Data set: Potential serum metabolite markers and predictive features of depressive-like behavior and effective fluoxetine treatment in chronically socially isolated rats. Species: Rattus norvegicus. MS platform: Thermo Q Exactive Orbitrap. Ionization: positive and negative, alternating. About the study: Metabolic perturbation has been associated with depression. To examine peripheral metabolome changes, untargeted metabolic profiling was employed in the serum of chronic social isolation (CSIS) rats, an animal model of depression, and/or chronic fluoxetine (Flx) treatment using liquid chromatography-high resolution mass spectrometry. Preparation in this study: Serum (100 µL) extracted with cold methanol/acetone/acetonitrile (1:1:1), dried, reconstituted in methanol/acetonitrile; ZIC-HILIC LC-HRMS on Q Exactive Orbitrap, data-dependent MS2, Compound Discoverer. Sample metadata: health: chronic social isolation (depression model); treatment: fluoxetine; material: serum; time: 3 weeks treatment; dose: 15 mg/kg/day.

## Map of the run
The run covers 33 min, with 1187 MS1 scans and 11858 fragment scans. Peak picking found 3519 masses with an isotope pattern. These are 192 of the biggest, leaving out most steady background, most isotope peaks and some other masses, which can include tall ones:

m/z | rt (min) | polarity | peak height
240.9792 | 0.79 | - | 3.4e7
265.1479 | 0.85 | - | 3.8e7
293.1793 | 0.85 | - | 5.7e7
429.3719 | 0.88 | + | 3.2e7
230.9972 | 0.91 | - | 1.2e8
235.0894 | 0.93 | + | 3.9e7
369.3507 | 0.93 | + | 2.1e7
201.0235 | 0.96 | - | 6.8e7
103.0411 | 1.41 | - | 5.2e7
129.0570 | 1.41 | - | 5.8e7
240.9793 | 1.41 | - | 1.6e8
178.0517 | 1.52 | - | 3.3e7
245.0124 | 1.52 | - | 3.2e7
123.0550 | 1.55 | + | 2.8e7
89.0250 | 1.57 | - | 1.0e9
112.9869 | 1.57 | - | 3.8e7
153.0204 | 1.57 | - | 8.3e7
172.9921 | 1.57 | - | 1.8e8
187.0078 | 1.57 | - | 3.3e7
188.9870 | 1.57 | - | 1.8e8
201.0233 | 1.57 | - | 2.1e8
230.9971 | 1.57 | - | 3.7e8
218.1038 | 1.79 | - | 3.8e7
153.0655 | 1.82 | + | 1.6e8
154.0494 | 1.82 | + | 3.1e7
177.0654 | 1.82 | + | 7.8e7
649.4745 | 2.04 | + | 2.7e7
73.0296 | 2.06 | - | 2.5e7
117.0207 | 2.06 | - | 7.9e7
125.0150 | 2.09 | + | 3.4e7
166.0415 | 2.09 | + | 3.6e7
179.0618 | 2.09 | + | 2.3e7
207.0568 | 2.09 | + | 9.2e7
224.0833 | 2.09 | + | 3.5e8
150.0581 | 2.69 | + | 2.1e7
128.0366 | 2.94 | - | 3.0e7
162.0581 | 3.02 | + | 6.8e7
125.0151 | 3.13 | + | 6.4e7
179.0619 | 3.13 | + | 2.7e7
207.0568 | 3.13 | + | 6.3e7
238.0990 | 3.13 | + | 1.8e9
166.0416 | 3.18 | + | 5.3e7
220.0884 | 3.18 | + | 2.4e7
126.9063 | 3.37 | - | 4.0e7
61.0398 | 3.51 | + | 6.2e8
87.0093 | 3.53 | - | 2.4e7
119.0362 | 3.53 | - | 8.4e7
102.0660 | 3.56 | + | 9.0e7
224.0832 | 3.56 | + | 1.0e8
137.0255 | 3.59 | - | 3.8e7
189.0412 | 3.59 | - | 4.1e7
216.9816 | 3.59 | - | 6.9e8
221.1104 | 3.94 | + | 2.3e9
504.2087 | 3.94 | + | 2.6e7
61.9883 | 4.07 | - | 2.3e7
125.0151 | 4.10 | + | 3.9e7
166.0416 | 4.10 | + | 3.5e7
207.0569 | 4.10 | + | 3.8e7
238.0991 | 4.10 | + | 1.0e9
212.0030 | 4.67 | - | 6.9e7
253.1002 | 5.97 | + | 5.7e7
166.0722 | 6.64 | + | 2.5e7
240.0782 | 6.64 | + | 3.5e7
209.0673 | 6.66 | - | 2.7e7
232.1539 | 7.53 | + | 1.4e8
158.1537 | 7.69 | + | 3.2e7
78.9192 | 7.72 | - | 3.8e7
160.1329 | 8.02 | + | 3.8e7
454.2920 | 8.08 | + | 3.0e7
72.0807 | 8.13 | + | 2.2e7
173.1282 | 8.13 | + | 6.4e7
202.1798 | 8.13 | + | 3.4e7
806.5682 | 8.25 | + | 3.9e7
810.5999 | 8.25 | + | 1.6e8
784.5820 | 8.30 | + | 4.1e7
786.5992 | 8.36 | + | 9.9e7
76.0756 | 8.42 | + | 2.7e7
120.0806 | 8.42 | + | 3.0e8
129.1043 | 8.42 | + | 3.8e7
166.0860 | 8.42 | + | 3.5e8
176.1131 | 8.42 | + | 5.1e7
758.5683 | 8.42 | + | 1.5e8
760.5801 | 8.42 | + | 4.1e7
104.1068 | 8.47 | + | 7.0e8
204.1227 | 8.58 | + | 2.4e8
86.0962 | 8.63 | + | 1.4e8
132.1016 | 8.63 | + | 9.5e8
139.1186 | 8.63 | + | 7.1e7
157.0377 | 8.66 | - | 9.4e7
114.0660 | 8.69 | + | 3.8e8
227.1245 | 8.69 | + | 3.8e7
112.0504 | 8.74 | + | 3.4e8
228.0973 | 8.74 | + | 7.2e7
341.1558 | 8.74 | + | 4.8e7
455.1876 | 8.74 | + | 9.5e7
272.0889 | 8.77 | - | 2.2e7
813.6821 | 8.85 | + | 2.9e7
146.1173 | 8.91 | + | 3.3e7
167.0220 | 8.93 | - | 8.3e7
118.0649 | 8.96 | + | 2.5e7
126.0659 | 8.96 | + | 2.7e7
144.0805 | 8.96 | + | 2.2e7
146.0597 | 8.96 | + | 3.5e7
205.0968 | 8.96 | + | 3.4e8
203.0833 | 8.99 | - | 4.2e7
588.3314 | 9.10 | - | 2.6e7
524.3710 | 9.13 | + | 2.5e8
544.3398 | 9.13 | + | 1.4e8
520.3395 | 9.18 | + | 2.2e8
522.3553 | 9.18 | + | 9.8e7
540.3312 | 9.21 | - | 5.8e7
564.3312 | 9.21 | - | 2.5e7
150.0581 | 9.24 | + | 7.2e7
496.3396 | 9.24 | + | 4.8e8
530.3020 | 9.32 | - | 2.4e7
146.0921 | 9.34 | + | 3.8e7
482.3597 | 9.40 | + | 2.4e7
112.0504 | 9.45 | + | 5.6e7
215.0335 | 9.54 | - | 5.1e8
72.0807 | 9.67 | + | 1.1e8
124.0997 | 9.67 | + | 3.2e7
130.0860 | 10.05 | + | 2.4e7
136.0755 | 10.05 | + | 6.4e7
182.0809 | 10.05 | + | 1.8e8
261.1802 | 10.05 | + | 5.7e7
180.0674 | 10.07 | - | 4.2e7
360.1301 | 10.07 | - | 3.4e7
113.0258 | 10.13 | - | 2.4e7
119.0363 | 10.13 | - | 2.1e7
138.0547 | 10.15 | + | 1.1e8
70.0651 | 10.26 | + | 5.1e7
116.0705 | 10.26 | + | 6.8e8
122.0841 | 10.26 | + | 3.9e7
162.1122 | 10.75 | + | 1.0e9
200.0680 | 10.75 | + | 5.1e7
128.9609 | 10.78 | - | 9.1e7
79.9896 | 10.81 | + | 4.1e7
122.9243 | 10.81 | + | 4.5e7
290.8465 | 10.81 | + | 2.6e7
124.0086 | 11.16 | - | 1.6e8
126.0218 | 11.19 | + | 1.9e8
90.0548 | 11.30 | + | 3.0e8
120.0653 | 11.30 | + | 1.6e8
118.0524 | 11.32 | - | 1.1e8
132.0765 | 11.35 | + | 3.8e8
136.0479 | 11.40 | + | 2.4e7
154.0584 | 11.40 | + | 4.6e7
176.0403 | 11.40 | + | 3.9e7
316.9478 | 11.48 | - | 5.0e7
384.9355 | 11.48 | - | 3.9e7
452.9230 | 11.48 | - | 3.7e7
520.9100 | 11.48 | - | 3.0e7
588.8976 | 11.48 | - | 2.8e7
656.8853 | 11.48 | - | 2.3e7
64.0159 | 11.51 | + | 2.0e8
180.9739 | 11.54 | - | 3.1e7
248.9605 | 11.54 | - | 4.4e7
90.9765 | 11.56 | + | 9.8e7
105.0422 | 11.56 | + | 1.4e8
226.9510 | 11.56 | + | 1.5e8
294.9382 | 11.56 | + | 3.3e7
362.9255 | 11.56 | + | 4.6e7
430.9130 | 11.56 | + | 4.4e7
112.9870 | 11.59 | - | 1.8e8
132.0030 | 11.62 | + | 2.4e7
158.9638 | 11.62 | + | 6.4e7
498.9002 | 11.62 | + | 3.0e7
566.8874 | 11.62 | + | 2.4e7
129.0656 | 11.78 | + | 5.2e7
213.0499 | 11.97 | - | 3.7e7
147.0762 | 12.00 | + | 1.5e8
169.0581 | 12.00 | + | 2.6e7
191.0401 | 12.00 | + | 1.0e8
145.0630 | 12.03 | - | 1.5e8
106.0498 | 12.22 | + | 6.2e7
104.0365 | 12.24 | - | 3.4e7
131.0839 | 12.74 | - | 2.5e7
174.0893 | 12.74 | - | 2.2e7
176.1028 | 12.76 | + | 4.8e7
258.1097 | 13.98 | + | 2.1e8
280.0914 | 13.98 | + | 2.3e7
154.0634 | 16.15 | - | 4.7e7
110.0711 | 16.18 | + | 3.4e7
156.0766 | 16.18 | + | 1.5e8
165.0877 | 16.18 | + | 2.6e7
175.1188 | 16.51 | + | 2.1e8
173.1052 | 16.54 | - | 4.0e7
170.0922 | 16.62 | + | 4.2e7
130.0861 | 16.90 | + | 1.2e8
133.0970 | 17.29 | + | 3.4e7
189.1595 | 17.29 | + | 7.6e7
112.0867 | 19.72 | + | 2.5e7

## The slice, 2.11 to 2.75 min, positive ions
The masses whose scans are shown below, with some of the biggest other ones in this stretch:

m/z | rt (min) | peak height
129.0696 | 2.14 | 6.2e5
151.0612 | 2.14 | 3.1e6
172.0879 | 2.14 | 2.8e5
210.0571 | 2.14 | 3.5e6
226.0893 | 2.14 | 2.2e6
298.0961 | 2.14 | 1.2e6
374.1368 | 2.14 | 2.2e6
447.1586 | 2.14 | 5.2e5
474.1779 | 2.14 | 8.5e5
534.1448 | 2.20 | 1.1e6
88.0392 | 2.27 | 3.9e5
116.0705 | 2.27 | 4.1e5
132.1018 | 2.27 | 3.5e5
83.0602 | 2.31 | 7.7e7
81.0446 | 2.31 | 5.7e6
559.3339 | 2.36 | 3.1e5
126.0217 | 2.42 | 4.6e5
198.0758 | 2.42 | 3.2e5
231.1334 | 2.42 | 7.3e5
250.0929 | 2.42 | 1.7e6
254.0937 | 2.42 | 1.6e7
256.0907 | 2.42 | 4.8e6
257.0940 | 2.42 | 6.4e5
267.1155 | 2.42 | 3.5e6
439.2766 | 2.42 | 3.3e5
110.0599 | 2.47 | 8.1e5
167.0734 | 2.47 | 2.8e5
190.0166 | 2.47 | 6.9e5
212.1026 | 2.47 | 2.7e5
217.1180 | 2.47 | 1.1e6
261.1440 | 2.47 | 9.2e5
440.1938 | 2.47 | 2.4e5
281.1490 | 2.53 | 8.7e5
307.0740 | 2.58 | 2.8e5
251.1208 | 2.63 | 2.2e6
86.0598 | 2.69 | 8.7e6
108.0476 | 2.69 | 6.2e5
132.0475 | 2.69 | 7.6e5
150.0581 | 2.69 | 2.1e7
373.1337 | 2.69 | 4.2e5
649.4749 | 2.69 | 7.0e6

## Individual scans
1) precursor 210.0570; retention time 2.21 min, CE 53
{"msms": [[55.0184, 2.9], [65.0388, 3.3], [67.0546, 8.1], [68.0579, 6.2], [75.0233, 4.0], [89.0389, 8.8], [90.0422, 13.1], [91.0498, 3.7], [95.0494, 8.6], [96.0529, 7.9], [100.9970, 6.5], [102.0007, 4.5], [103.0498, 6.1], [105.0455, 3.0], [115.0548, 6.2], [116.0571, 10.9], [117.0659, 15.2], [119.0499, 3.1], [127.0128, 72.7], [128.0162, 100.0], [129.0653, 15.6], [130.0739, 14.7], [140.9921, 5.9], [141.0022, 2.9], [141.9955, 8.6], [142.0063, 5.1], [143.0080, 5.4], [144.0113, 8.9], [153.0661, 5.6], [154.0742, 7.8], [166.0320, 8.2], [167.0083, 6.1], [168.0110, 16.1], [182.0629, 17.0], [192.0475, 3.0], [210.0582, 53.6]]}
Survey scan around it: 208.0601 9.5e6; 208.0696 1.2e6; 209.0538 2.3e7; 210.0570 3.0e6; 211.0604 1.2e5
Probably not a sample metabolite as such: iron adduct ion, FeC9H16NO+. Estimated probability 0.92.

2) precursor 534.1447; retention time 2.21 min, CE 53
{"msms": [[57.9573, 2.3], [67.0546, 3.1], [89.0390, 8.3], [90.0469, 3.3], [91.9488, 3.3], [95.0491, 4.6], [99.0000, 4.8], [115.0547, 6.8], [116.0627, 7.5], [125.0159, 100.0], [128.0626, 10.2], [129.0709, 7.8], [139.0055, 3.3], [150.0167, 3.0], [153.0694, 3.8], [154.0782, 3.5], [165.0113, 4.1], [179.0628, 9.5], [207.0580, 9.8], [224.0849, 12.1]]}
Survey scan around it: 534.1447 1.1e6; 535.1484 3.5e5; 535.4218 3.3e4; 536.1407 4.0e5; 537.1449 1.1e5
Formula: undetermined. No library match.

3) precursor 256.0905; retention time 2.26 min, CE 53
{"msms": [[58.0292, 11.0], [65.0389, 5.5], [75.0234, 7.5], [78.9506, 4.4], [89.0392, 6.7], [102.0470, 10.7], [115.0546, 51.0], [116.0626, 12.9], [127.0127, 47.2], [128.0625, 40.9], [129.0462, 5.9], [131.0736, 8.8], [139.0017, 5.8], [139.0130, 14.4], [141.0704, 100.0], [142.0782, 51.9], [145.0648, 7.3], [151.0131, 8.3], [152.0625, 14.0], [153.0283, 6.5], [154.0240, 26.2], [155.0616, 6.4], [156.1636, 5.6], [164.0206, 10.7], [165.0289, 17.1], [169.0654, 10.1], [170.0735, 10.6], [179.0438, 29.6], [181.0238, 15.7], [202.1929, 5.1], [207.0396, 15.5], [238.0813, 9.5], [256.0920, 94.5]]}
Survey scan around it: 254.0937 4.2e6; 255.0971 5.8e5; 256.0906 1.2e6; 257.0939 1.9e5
Ion formula probably C13H17ClNO2+. What was isolated is the M+2 isotope of that ion. Estimated probability 0.67.

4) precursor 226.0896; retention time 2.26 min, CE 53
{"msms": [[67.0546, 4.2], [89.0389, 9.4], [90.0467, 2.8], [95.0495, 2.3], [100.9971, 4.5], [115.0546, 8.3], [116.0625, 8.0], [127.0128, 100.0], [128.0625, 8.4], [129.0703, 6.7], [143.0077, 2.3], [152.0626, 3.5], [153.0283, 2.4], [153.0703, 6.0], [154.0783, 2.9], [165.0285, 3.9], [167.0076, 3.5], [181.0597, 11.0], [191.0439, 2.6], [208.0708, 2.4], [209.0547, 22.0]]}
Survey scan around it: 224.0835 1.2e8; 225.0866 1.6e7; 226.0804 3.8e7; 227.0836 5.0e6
Formula: undetermined. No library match. The spectrum may be mixed.

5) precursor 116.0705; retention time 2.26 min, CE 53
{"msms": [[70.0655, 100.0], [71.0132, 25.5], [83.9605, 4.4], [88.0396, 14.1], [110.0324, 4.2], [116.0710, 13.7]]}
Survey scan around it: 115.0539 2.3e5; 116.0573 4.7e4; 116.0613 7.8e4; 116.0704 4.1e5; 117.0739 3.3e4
Ion C5H10NO2+, likely [M+H]+ of C5H9NO2; structure open. Estimated probability 0.88. Likely class: Carboxylic acids and derivatives.
Assigned peaks:
  m/z 70.0655 C4H8N+ loss of CH2O2
  m/z 71.0132 C3H3O2+ loss of C2H7N
  m/z 88.0396 C3H6NO2+ loss of C2H4
  m/z 116.0710 C5H10NO2+ (precursor)
Ranked candidates for C5H9NO2 [M+H]+:
  Proline, O=C(O)C1CCCN1 41%
  other 59%

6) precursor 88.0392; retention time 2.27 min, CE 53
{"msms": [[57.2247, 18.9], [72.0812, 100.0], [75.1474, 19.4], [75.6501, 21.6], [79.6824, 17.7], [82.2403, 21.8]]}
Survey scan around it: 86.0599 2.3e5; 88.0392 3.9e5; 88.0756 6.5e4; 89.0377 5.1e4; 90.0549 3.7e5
Ion formula C3H6NO2+; adduct and structure open. This scan alone may not settle the call. Much of the strong signal is not assigned to this ion.

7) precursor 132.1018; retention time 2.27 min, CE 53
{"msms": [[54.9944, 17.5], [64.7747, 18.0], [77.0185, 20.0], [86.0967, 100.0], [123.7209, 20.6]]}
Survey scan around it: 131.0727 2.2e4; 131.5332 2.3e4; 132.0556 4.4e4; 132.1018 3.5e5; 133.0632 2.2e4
Ion C6H14NO2+, likely [M+H]+ of C6H13NO2; structure open. Estimated probability 0.81. Likely class: Carboxylic acids and derivatives.
Assigned peaks:
  m/z 86.0967 C5H12N+ loss of CH2O2
Ranked candidates for C6H13NO2 [M+H]+:
  Isoleucine, CCC(C)C(N)C(=O)O 27%
  Leucine, CC(C)CC(N)C(=O)O 5%
  other 68%

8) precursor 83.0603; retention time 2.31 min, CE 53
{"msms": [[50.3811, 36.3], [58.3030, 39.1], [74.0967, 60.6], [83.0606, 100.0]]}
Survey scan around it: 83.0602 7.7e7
Ion formula probably C4H7N2+. This scan alone may not settle the call.

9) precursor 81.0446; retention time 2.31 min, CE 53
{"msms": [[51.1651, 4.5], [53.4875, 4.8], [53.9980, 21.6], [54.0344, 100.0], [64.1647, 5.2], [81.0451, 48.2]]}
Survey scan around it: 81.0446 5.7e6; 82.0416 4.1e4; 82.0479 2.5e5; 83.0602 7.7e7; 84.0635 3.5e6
Ion C4H5N2+, likely [M+H]+ of C4H4N2; structure open. Estimated probability 0.88.
Assigned peaks:
  m/z 54.0344 C3H4N+ loss of HCN
  m/z 81.0451 C4H5N2+ (precursor)
Ranked candidates for C4H4N2 [M+H]+:
  Pyrimidine, c1cncnc1 29%
  Pyridazine, c1ccnnc1 7%
  Pyrazine, c1cnccn1 7%
  other 57%

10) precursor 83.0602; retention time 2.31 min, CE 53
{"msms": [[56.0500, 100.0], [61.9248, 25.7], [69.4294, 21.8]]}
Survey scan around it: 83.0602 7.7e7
Ion C4H7N2+, likely [M+H]+ of C4H6N2; structure open. This scan alone may not settle the call. Estimated probability 0.71.
Assigned peaks:
  m/z 56.0500 C3H6N+ loss of HCN
Ranked candidates for C4H6N2 [M+H]+:
  Fomepizole, Cc1cn[nH]c1 37%
  1-Methylimidazole, Cn1ccnc1 11%
  4-methylimidazole, Cc1cnc[nH]1 5%
  other 47%

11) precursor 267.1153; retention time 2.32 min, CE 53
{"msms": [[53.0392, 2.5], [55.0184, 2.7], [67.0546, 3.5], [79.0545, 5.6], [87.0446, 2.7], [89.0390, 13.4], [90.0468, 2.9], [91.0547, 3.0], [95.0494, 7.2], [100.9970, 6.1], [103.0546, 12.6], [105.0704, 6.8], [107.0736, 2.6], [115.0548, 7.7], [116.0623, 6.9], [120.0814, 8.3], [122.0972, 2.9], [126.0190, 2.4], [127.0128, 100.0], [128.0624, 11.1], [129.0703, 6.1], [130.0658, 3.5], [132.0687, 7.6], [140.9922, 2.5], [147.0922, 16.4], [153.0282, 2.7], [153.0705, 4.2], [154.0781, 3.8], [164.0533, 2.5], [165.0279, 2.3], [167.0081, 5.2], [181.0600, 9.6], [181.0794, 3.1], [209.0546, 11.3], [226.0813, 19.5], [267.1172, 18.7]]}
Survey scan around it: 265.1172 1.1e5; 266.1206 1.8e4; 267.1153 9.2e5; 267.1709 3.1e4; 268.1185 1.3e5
Formula: undetermined. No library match.

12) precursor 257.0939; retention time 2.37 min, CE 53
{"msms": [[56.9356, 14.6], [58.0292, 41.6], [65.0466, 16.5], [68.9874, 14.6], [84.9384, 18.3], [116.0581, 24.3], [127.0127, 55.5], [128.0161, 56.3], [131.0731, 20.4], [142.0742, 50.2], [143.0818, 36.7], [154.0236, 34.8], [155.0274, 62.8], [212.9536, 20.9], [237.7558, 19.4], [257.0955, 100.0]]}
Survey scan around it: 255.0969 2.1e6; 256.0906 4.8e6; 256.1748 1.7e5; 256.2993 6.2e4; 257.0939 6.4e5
Formula: undetermined. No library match.

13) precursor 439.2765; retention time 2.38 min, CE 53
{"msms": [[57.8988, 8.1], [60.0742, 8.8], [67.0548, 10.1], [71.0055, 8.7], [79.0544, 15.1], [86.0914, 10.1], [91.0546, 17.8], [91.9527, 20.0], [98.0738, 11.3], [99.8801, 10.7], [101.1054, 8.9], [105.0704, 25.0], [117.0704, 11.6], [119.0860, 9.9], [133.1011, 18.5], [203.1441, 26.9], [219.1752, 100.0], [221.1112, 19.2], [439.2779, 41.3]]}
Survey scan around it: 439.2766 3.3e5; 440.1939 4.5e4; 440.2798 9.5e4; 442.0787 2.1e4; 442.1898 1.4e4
Tentative formulas, best first: C27H39N2OS+, score 0.09. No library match.

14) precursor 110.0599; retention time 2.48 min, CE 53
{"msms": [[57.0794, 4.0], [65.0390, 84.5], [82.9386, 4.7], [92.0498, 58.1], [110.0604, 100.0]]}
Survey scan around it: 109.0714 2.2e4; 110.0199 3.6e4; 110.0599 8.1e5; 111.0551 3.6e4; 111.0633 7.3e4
Ion C6H8NO+, likely [M+H]+ of C6H7NO; structure open. Estimated probability 0.83.
Assigned peaks:
  m/z 65.0390 C5H5+ loss of CH3NO
  m/z 92.0498 C6H6N+ loss of H2O
  m/z 110.0604 C6H8NO+ (precursor)
Ranked candidates for C6H7NO [M+H]+:
  2-aminophenol, Nc1ccccc1O 17%
  other 83%

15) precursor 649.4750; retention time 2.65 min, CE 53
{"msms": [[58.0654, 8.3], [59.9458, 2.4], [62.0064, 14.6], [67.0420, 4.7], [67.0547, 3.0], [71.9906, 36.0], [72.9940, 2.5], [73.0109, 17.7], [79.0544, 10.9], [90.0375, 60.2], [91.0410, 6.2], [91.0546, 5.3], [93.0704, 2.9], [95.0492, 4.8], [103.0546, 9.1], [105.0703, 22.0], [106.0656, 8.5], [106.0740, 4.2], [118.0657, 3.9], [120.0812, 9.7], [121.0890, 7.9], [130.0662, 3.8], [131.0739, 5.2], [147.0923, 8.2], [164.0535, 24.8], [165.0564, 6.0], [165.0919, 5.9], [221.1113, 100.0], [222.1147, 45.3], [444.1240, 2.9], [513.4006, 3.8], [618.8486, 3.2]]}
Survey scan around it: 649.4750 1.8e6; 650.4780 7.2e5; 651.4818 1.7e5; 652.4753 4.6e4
Formula: undetermined. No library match.

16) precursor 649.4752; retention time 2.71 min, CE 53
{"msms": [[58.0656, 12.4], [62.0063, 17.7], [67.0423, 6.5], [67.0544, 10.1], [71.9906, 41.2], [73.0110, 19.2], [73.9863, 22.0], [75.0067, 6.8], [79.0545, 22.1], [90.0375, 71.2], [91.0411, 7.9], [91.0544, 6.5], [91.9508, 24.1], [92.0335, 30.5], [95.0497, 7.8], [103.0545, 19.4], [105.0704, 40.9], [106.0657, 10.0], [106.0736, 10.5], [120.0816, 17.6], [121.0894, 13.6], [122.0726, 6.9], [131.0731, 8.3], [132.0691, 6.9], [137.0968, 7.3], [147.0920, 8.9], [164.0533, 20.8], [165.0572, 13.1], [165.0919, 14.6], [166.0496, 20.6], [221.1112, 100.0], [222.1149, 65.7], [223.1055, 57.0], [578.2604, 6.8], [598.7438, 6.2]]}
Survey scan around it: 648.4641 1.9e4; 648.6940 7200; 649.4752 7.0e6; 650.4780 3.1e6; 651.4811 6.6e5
Formula: undetermined. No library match.

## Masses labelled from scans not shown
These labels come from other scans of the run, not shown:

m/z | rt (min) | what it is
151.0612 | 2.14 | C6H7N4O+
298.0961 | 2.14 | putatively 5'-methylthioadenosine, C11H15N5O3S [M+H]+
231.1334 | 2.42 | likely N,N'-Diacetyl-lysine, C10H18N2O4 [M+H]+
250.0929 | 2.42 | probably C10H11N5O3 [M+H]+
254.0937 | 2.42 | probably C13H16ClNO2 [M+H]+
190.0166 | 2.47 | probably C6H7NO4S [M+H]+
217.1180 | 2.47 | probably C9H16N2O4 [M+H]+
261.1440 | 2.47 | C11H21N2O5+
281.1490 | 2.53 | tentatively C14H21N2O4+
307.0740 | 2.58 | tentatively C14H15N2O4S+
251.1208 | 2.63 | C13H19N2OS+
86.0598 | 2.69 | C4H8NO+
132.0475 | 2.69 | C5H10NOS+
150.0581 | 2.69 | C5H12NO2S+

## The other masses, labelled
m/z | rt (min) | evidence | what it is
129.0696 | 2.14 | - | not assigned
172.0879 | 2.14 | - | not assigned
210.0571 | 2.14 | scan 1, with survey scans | probably an isotope peak of 207.0568
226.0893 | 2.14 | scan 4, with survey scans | probably an isotope peak of 224.0833
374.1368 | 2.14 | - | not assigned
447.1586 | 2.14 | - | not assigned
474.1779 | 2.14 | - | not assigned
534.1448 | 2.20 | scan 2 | not assigned
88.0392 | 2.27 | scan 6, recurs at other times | probably C3H6NO2+ (the spectrum may be mixed) (perhaps background, or a peak's tail)
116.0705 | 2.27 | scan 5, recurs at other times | probably C5H9NO2 [M+H]+ (perhaps background, or a peak's tail)
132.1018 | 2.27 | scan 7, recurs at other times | probably C6H13NO2 [M+H]+ (perhaps background, or a peak's tail)
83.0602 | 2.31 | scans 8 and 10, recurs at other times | probably C4H6N2 [M+H]+ (perhaps background, or a peak's tail)
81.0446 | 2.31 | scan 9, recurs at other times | probably C4H4N2 [M+H]+ (perhaps background, or a peak's tail)
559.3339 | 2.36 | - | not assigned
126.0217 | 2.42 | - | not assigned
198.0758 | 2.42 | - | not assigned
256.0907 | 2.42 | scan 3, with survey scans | probably an isotope peak of 254.0937
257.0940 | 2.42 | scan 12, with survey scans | probably an isotope peak of 254.0937
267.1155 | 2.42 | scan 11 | not assigned
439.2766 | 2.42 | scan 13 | not assigned
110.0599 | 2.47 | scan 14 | probably C6H7NO [M+H]+
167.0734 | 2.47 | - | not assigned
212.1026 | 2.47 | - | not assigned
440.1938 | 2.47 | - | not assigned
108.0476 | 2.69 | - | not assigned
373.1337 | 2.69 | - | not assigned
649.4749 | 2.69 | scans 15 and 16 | not assigned